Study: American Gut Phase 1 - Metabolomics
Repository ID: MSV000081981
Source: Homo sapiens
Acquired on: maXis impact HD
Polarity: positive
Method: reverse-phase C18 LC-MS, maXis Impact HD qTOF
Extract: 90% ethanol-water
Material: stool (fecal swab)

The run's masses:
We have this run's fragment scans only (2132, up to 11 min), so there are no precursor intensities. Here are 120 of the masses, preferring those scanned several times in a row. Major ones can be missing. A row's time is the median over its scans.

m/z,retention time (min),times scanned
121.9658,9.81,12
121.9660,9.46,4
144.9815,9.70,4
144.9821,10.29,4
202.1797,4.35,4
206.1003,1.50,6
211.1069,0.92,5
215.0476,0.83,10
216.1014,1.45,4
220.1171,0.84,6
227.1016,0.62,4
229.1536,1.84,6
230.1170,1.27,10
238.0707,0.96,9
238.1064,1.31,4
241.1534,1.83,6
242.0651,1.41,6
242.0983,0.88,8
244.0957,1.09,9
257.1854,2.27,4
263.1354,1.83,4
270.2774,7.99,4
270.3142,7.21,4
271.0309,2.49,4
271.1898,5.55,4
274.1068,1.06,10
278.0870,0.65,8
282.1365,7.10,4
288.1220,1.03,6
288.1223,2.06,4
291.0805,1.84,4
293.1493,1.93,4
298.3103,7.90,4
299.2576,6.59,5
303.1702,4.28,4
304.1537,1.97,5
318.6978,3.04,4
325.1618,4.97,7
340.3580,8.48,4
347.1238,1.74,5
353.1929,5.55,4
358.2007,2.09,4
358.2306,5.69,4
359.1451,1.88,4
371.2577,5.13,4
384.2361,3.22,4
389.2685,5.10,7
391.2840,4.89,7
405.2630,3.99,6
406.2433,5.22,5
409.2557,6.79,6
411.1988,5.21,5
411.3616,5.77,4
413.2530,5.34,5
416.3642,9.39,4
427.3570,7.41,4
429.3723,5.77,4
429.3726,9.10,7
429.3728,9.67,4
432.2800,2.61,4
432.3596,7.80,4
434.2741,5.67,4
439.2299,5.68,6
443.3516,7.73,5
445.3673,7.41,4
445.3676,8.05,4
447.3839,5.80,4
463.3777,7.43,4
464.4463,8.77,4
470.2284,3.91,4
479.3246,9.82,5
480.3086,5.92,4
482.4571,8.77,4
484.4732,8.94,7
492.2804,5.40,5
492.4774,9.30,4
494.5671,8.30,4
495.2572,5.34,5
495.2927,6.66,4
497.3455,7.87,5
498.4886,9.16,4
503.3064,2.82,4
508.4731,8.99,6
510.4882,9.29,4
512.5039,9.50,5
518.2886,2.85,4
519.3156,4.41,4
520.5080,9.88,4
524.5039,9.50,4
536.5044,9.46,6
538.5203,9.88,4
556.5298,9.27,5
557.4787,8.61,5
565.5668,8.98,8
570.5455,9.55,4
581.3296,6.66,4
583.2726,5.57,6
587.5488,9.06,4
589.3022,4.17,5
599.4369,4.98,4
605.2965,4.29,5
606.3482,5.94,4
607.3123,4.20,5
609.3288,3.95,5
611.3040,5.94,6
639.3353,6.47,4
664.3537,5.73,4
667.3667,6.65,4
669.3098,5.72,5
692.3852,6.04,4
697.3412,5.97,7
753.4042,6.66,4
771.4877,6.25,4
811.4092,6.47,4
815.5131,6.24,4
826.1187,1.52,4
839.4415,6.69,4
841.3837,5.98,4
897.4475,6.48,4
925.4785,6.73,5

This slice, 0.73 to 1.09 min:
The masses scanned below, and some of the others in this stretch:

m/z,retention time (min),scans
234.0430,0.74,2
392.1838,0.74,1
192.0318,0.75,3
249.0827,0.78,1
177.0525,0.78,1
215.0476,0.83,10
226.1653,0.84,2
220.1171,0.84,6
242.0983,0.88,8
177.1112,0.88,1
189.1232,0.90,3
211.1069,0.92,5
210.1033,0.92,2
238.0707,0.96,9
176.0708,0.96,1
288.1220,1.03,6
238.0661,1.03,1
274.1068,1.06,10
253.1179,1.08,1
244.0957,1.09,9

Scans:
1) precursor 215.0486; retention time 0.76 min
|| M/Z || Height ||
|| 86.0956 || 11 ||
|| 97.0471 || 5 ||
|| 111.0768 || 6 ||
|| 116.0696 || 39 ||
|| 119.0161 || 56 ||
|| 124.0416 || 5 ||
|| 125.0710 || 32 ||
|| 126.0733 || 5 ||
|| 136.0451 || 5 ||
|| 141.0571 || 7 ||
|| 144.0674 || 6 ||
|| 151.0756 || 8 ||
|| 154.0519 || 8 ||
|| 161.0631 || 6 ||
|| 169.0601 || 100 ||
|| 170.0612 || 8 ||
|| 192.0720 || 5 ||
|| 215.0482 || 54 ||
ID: Tentative composition C8H11N2O3S+. This scan alone may not settle the call. Confidence 0.81.
Peak formulas, by exact mass:
- 116.0696 C5H10NO2+ (loss of C3HNOS)
- 119.0161 C4H7O2S+ (loss of C4H4N2O)
- 125.0710 C6H9N2O+ (loss of C2H2O2S)
- 169.0601 C7H9N2O3+ (loss of CH2S)
- 215.0482 precursor

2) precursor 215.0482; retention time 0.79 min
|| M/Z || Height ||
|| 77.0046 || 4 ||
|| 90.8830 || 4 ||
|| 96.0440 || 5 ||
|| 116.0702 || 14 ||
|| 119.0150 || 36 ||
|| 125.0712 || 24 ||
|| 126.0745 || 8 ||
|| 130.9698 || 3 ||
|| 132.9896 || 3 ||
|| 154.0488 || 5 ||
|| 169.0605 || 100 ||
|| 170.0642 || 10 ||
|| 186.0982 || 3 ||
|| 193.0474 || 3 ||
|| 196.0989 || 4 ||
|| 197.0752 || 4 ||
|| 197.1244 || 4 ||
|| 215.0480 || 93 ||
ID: Likely formula C8H10N2O3S ([M+H]+, ion C8H11N2O3S+). Confidence 0.82.
Peak formulas, by exact mass:
- 96.0440 C5H6NO+
- 116.0702 C5H10NO2+ (loss of C3HNOS)
- 119.0150 C4H7O2S+ (loss of C4H4N2O)
- 125.0712 C6H9N2O+ (loss of C2H2O2S)
- 154.0488 C7H8NO3+ (loss of CH3NS)
- 169.0605 C7H9N2O3+ (loss of CH2S)
- 215.0480 precursor
Chance of each structure for C8H10N2O3S [M+H]+:
- 4-(5-nitrothiophen-2-yl)morpholine, O=[N+]([O-])c1ccc(N2CCOCC2)s1 15%
- other 85%

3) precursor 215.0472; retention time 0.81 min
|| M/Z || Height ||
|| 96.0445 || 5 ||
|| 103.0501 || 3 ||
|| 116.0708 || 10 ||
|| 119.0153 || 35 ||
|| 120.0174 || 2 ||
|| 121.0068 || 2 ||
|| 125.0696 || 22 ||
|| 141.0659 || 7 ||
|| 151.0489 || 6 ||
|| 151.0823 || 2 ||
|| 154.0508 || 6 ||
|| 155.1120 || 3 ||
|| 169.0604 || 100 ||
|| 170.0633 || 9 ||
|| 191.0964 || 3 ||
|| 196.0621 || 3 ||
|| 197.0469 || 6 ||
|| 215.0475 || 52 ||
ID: Likely formula C8H10N2O3S ([M+H]+, ion C8H11N2O3S+). This scan alone may not settle the call. Confidence 0.77.
Peak formulas, by exact mass:
- 96.0445 C5H6NO+
- 116.0708 C5H10NO2+ (loss of C3HNOS)
- 119.0153 C4H7O2S+ (loss of C4H4N2O)
- 141.0659 C6H9N2O2+ (loss of C2H2OS)
- 169.0604 C7H9N2O3+ (loss of CH2S)
- 215.0475 precursor
Chance of each structure for C8H10N2O3S [M+H]+:
- 4-(5-nitrothiophen-2-yl)morpholine, O=[N+]([O-])c1ccc(N2CCOCC2)s1 11%
- other 89%

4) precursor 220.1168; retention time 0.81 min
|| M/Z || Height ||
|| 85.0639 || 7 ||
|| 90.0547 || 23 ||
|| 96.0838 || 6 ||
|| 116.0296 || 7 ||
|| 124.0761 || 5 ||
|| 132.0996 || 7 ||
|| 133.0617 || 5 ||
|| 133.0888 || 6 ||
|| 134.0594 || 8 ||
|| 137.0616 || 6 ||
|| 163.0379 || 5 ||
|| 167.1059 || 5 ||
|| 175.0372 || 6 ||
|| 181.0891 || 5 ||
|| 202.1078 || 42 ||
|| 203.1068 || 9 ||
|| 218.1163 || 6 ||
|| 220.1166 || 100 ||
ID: Tentative composition C9H18NO5+.

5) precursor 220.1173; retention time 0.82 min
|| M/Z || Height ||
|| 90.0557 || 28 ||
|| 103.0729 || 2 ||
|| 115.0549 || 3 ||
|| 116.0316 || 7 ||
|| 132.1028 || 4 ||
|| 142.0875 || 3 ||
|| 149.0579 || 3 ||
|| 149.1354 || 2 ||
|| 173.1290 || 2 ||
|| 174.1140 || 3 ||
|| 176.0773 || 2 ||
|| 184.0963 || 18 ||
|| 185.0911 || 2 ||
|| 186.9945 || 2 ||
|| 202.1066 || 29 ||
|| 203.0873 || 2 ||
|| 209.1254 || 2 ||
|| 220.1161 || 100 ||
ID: Likely pantothenic acid, CC(C)(CO)C(O)C(=O)NCCC(=O)O (C9H17NO5, [M+H]+). This scan alone may not settle the call. Confidence 0.87.
Peak formulas, by exact mass:
- 90.0557 C3H8NO2+
- 184.0963 C9H14NO3+ (loss of 2 H2O)
- 202.1066 C9H16NO4+ (loss of H2O)
- 220.1161 precursor
Chance of each structure for C9H17NO5 [M+H]+:
- pantothenic acid, CC(C)(CO)C(O)C(=O)NCCC(=O)O 87%
- other 13%

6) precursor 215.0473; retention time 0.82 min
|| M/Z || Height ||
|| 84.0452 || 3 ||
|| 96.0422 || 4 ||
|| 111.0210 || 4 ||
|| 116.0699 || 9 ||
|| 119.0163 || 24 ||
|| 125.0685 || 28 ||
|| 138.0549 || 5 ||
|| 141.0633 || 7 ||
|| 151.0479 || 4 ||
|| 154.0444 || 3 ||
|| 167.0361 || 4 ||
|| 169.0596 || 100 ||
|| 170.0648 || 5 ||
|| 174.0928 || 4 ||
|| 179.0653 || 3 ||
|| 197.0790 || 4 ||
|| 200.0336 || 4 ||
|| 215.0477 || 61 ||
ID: Likely formula C8H10N2O3S ([M+H]+, ion C8H11N2O3S+). This scan alone may not settle the call. Confidence 0.77.
Peak formulas, by exact mass:
- 116.0699 C5H10NO2+ (loss of C3HNOS)
- 119.0163 C4H7O2S+ (loss of C4H4N2O)
- 138.0549 C7H8NO2+ (loss of CH3NOS)
- 169.0596 C7H9N2O3+ (loss of CH2S)
- 215.0477 precursor
Chance of each structure for C8H10N2O3S [M+H]+:
- 4-(5-nitrothiophen-2-yl)morpholine, O=[N+]([O-])c1ccc(N2CCOCC2)s1 11%
- other 89%

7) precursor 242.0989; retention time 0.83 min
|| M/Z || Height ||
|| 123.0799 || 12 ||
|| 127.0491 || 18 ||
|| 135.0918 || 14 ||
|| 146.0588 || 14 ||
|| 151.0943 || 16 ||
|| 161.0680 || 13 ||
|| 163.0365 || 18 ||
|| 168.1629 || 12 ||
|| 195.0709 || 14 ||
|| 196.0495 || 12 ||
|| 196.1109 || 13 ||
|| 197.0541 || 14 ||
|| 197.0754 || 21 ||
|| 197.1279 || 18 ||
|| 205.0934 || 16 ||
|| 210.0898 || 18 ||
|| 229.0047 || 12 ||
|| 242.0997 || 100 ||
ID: Elutes with scan 5, and the two masses fit one molecule, C9H17NO5, as [M+H]+ there and [M+Na]+ here. That would make the ion C9H17NNaO5+.

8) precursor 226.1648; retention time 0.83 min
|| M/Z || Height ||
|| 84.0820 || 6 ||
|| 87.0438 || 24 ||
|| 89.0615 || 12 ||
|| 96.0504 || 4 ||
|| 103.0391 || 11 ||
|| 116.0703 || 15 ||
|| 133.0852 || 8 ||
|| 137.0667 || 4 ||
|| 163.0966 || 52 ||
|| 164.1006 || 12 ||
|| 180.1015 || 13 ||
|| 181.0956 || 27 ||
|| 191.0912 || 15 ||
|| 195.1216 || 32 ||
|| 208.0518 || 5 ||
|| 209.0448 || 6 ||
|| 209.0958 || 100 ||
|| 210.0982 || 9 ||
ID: Tentative composition C9H24NO5+. This spectrum alone may not be enough to confirm it.

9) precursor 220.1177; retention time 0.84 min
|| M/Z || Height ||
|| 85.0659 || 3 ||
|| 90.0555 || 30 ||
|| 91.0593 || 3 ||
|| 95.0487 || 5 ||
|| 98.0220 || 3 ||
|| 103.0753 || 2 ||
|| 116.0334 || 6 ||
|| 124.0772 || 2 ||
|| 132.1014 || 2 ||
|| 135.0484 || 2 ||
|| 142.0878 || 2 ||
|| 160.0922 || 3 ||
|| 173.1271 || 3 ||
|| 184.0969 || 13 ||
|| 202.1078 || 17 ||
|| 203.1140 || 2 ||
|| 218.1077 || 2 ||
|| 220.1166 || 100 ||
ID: Tentative: pantothenic acid (C9H17NO5, [M+H]+), CC(C)(CO)C(O)C(=O)NCCC(=O)O, or a close isomer. (Organic oxygen compounds > Organooxygen compounds).
Peak formulas, by exact mass:
- 90.0555 C3H8NO2+
- 95.0487 C6H7O+
- 103.0753 C5H11O2+
- 116.0334 C4H6NO3+
- 184.0969 C9H14NO3+ (loss of 2 H2O)
- 202.1078 C9H16NO4+ (loss of H2O)
- 220.1166 precursor

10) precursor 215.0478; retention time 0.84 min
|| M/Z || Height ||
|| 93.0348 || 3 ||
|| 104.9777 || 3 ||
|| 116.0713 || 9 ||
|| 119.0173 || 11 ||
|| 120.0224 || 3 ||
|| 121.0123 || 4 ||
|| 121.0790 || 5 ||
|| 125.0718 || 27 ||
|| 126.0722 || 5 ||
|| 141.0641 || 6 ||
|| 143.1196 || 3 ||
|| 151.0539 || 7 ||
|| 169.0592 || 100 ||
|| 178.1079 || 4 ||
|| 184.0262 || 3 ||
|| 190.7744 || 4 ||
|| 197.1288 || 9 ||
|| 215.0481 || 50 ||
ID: Tentative composition C8H11N2O3S+. This scan alone may not settle the call.

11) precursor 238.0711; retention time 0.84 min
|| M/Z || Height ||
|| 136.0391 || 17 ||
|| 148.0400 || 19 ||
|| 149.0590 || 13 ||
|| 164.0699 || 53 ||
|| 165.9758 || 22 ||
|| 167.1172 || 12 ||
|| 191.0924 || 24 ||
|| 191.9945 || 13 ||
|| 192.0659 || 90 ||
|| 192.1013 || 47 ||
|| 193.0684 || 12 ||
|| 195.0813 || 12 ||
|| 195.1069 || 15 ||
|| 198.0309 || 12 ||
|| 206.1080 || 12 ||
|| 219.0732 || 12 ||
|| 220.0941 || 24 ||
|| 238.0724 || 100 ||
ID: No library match. No confident formula. Precursor loses CH2O2 to 192.0659, C2H2O3 to 164.0699.

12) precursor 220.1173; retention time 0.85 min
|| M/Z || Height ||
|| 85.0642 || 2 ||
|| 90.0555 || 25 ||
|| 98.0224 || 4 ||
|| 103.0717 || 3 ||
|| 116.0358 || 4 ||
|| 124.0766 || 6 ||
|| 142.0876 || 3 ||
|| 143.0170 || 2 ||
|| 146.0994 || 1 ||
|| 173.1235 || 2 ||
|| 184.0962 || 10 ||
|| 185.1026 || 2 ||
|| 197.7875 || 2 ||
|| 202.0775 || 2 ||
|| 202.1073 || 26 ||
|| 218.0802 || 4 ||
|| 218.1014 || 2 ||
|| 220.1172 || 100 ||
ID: Likely pantothenic acid, CC(C)(CO)C(O)C(=O)NCCC(=O)O (C9H17NO5, [M+H]+). Confidence 0.86. Likely class: Organooxygen compounds. This scan alone may not settle the call.
Peak formulas, by exact mass:
- 85.0642 C5H9O+
- 90.0555 C3H8NO2+
- 184.0962 C9H14NO3+ (loss of 2 H2O)
- 202.1073 C9H16NO4+ (loss of H2O)
- 220.1172 precursor
Chance of each structure for C9H17NO5 [M+H]+:
- pantothenic acid, CC(C)(CO)C(O)C(=O)NCCC(=O)O 86%
- other 14%

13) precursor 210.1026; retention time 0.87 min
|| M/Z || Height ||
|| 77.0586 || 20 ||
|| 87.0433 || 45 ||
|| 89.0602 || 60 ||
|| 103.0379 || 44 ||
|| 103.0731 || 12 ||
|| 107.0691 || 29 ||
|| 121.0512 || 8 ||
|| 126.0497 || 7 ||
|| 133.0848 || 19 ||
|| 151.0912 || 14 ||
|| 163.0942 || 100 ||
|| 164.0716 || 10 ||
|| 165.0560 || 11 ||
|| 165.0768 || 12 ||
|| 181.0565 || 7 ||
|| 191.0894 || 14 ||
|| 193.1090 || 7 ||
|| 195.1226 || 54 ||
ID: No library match. No confident formula. Fragments with one fitting formula: 89.0602 C4H9O2+.

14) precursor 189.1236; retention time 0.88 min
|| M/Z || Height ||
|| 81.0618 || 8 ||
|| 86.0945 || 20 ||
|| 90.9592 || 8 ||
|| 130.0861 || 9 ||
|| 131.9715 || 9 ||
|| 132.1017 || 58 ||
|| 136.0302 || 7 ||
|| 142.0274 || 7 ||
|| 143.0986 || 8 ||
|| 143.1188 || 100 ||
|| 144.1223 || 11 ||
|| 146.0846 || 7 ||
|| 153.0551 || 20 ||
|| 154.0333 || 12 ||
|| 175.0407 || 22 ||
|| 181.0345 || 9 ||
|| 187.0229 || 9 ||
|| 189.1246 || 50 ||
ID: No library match. No confident formula. Precursor loses CH2O2 to 143.1188. Fragments with one fitting formula: 132.1017 C6H14NO2+, 130.0861 C6H12NO2+.

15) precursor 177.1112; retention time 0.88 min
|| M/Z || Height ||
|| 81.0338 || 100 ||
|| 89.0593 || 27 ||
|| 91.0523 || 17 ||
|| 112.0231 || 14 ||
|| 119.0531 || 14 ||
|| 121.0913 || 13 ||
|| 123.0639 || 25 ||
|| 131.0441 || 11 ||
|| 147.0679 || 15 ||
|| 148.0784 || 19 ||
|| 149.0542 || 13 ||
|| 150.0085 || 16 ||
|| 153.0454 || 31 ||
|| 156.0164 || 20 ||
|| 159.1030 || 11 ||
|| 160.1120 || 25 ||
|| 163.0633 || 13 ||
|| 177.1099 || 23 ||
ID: Tentative composition C8H17O4+. This scan alone may not settle the call.

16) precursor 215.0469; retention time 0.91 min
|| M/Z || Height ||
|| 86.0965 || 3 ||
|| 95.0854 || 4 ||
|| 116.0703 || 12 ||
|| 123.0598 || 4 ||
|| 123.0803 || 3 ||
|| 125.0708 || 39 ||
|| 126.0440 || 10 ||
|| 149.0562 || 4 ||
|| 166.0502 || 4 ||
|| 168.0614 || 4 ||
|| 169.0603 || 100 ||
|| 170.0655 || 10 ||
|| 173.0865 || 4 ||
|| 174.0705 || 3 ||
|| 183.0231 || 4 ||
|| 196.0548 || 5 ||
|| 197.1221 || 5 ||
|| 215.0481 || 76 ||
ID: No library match. No confident formula. Fragments with one fitting formula: 169.0603 C7H9N2O3+, 125.0708 C6H9N2O+, 116.0703 C5H10NO2+.

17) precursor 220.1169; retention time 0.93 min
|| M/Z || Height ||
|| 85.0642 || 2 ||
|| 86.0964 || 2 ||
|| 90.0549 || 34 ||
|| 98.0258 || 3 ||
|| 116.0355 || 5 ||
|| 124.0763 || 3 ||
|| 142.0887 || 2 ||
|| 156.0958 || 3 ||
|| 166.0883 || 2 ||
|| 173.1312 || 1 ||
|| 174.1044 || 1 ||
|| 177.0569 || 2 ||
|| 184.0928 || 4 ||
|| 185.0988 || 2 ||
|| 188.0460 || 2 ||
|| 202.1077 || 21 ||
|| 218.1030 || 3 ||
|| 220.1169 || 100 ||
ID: Likely pantothenic acid, CC(C)(CO)C(O)C(=O)NCCC(=O)O (C9H17NO5, [M+H]+). This scan alone may not settle the call. Confidence 0.85.
Peak formulas, by exact mass:
- 85.0642 C5H9O+
- 86.0964 C5H12N+
- 90.0549 C3H8NO2+
- 124.0763 C7H10NO+
- 202.1077 C9H16NO4+ (loss of H2O)
- 220.1169 precursor
Chance of each structure for C9H17NO5 [M+H]+:
- pantothenic acid, CC(C)(CO)C(O)C(=O)NCCC(=O)O 85%
- other 15%

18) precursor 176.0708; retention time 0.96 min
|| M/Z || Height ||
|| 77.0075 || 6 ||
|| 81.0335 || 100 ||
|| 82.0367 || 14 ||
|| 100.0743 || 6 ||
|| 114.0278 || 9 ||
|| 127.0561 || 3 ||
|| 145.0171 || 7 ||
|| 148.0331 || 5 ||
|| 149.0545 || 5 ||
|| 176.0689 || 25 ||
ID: Ion formula C10H10NO2+; adduct and structure open. This scan alone may not settle the call. Confidence 0.90.
Peak formulas, by exact mass:
- 81.0335 C5H5O+ (loss of C5H5NO)
- 176.0689 precursor

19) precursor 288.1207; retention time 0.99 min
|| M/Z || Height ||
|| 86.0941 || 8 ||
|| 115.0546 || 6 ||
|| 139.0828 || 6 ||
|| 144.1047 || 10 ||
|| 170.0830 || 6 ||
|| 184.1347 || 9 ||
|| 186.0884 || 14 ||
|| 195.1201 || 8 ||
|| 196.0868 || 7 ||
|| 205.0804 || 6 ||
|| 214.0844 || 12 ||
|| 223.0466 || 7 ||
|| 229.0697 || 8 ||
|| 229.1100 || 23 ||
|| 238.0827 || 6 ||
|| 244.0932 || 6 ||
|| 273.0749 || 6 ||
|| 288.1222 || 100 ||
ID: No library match. No confident formula. Fragments with one fitting formula: 115.0546 C9H7+.

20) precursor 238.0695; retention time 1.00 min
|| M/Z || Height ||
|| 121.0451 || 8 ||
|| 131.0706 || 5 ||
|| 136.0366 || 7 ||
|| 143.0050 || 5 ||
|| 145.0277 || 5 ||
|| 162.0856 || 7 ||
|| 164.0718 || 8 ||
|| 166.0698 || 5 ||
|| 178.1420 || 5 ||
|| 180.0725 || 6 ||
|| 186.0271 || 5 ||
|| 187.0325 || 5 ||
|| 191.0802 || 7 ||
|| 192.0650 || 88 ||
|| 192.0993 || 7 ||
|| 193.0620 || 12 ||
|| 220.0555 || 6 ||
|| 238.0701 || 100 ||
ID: Tentative composition C11H12NO5+. This scan alone may not settle the call. Confidence 0.88.
Peak formulas, by exact mass:
- 145.0277 C9H5O2+ (loss of C2H7NO3)
- 192.0650 C10H10NO3+ (loss of CH2O2)
- 238.0701 precursor

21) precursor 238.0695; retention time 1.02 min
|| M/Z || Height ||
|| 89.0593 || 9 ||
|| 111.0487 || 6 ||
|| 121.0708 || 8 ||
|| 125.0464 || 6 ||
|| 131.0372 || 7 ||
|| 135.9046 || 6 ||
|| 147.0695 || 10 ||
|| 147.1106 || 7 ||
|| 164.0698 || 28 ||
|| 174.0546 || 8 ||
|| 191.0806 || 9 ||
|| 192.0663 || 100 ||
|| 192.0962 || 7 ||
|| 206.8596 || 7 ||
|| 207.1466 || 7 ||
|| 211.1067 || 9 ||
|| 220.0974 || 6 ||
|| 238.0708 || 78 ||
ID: Tentative composition C11H12NO5+. This scan alone may not settle the call.

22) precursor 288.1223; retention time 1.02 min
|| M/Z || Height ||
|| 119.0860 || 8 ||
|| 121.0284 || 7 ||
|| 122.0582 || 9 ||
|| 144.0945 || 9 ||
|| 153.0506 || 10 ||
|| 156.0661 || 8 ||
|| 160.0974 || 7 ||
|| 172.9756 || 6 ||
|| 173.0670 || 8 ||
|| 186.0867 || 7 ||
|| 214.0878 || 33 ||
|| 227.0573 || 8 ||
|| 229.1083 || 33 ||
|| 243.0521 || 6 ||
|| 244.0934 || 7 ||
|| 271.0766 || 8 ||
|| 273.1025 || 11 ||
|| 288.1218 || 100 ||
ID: Tentative composition C16H18NO4+.

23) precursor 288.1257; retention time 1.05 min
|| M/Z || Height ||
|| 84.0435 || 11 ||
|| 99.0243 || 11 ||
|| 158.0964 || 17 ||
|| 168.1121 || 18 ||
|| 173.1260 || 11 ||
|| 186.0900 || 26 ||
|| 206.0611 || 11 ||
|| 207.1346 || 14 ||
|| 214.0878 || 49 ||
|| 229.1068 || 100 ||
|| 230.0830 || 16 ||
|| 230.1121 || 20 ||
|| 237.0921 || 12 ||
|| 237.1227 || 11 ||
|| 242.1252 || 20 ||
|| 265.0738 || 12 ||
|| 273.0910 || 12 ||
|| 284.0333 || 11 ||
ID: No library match. No confident formula. Fragments with one fitting formula: 158.0964 C11H12N+.

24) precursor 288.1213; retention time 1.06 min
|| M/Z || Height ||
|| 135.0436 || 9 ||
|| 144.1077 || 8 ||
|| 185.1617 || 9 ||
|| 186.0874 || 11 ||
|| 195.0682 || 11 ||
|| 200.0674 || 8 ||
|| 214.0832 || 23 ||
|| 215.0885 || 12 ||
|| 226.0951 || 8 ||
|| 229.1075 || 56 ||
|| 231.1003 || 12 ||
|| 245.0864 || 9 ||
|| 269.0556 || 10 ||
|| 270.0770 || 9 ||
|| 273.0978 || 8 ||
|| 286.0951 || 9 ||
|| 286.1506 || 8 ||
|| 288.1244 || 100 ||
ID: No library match. No confident formula.

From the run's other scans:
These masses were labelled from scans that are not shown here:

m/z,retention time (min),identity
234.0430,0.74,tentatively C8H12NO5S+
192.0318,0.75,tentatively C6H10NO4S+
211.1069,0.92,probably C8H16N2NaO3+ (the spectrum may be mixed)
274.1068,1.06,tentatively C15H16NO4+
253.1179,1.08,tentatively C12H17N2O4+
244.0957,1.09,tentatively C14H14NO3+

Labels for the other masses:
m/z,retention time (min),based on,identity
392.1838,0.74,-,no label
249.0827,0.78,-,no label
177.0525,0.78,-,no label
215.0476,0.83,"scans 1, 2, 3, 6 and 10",probably C8H10N2O3S [M+H]+
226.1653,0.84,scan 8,tentatively C9H24NO5+
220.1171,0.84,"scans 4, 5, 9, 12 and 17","likely pantothenic acid, C9H17NO5 [M+H]+"
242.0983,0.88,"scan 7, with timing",probably [M+Na]+ of the molecule that gives 220.1171 (likely pantothenic acid)
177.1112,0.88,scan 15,tentatively C8H17O4+
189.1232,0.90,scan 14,no label
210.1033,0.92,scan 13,no label
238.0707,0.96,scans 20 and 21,tentatively C11H12NO5+
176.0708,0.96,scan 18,probably C10H10NO2+
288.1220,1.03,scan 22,tentatively C16H18NO4+
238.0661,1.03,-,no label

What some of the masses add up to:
- At 0.84 min, 2 masses probably come from one molecule, likely pantothenic acid (C9H17NO5): 220.1171 [M+H]+ and 242.0983 [M+Na]+.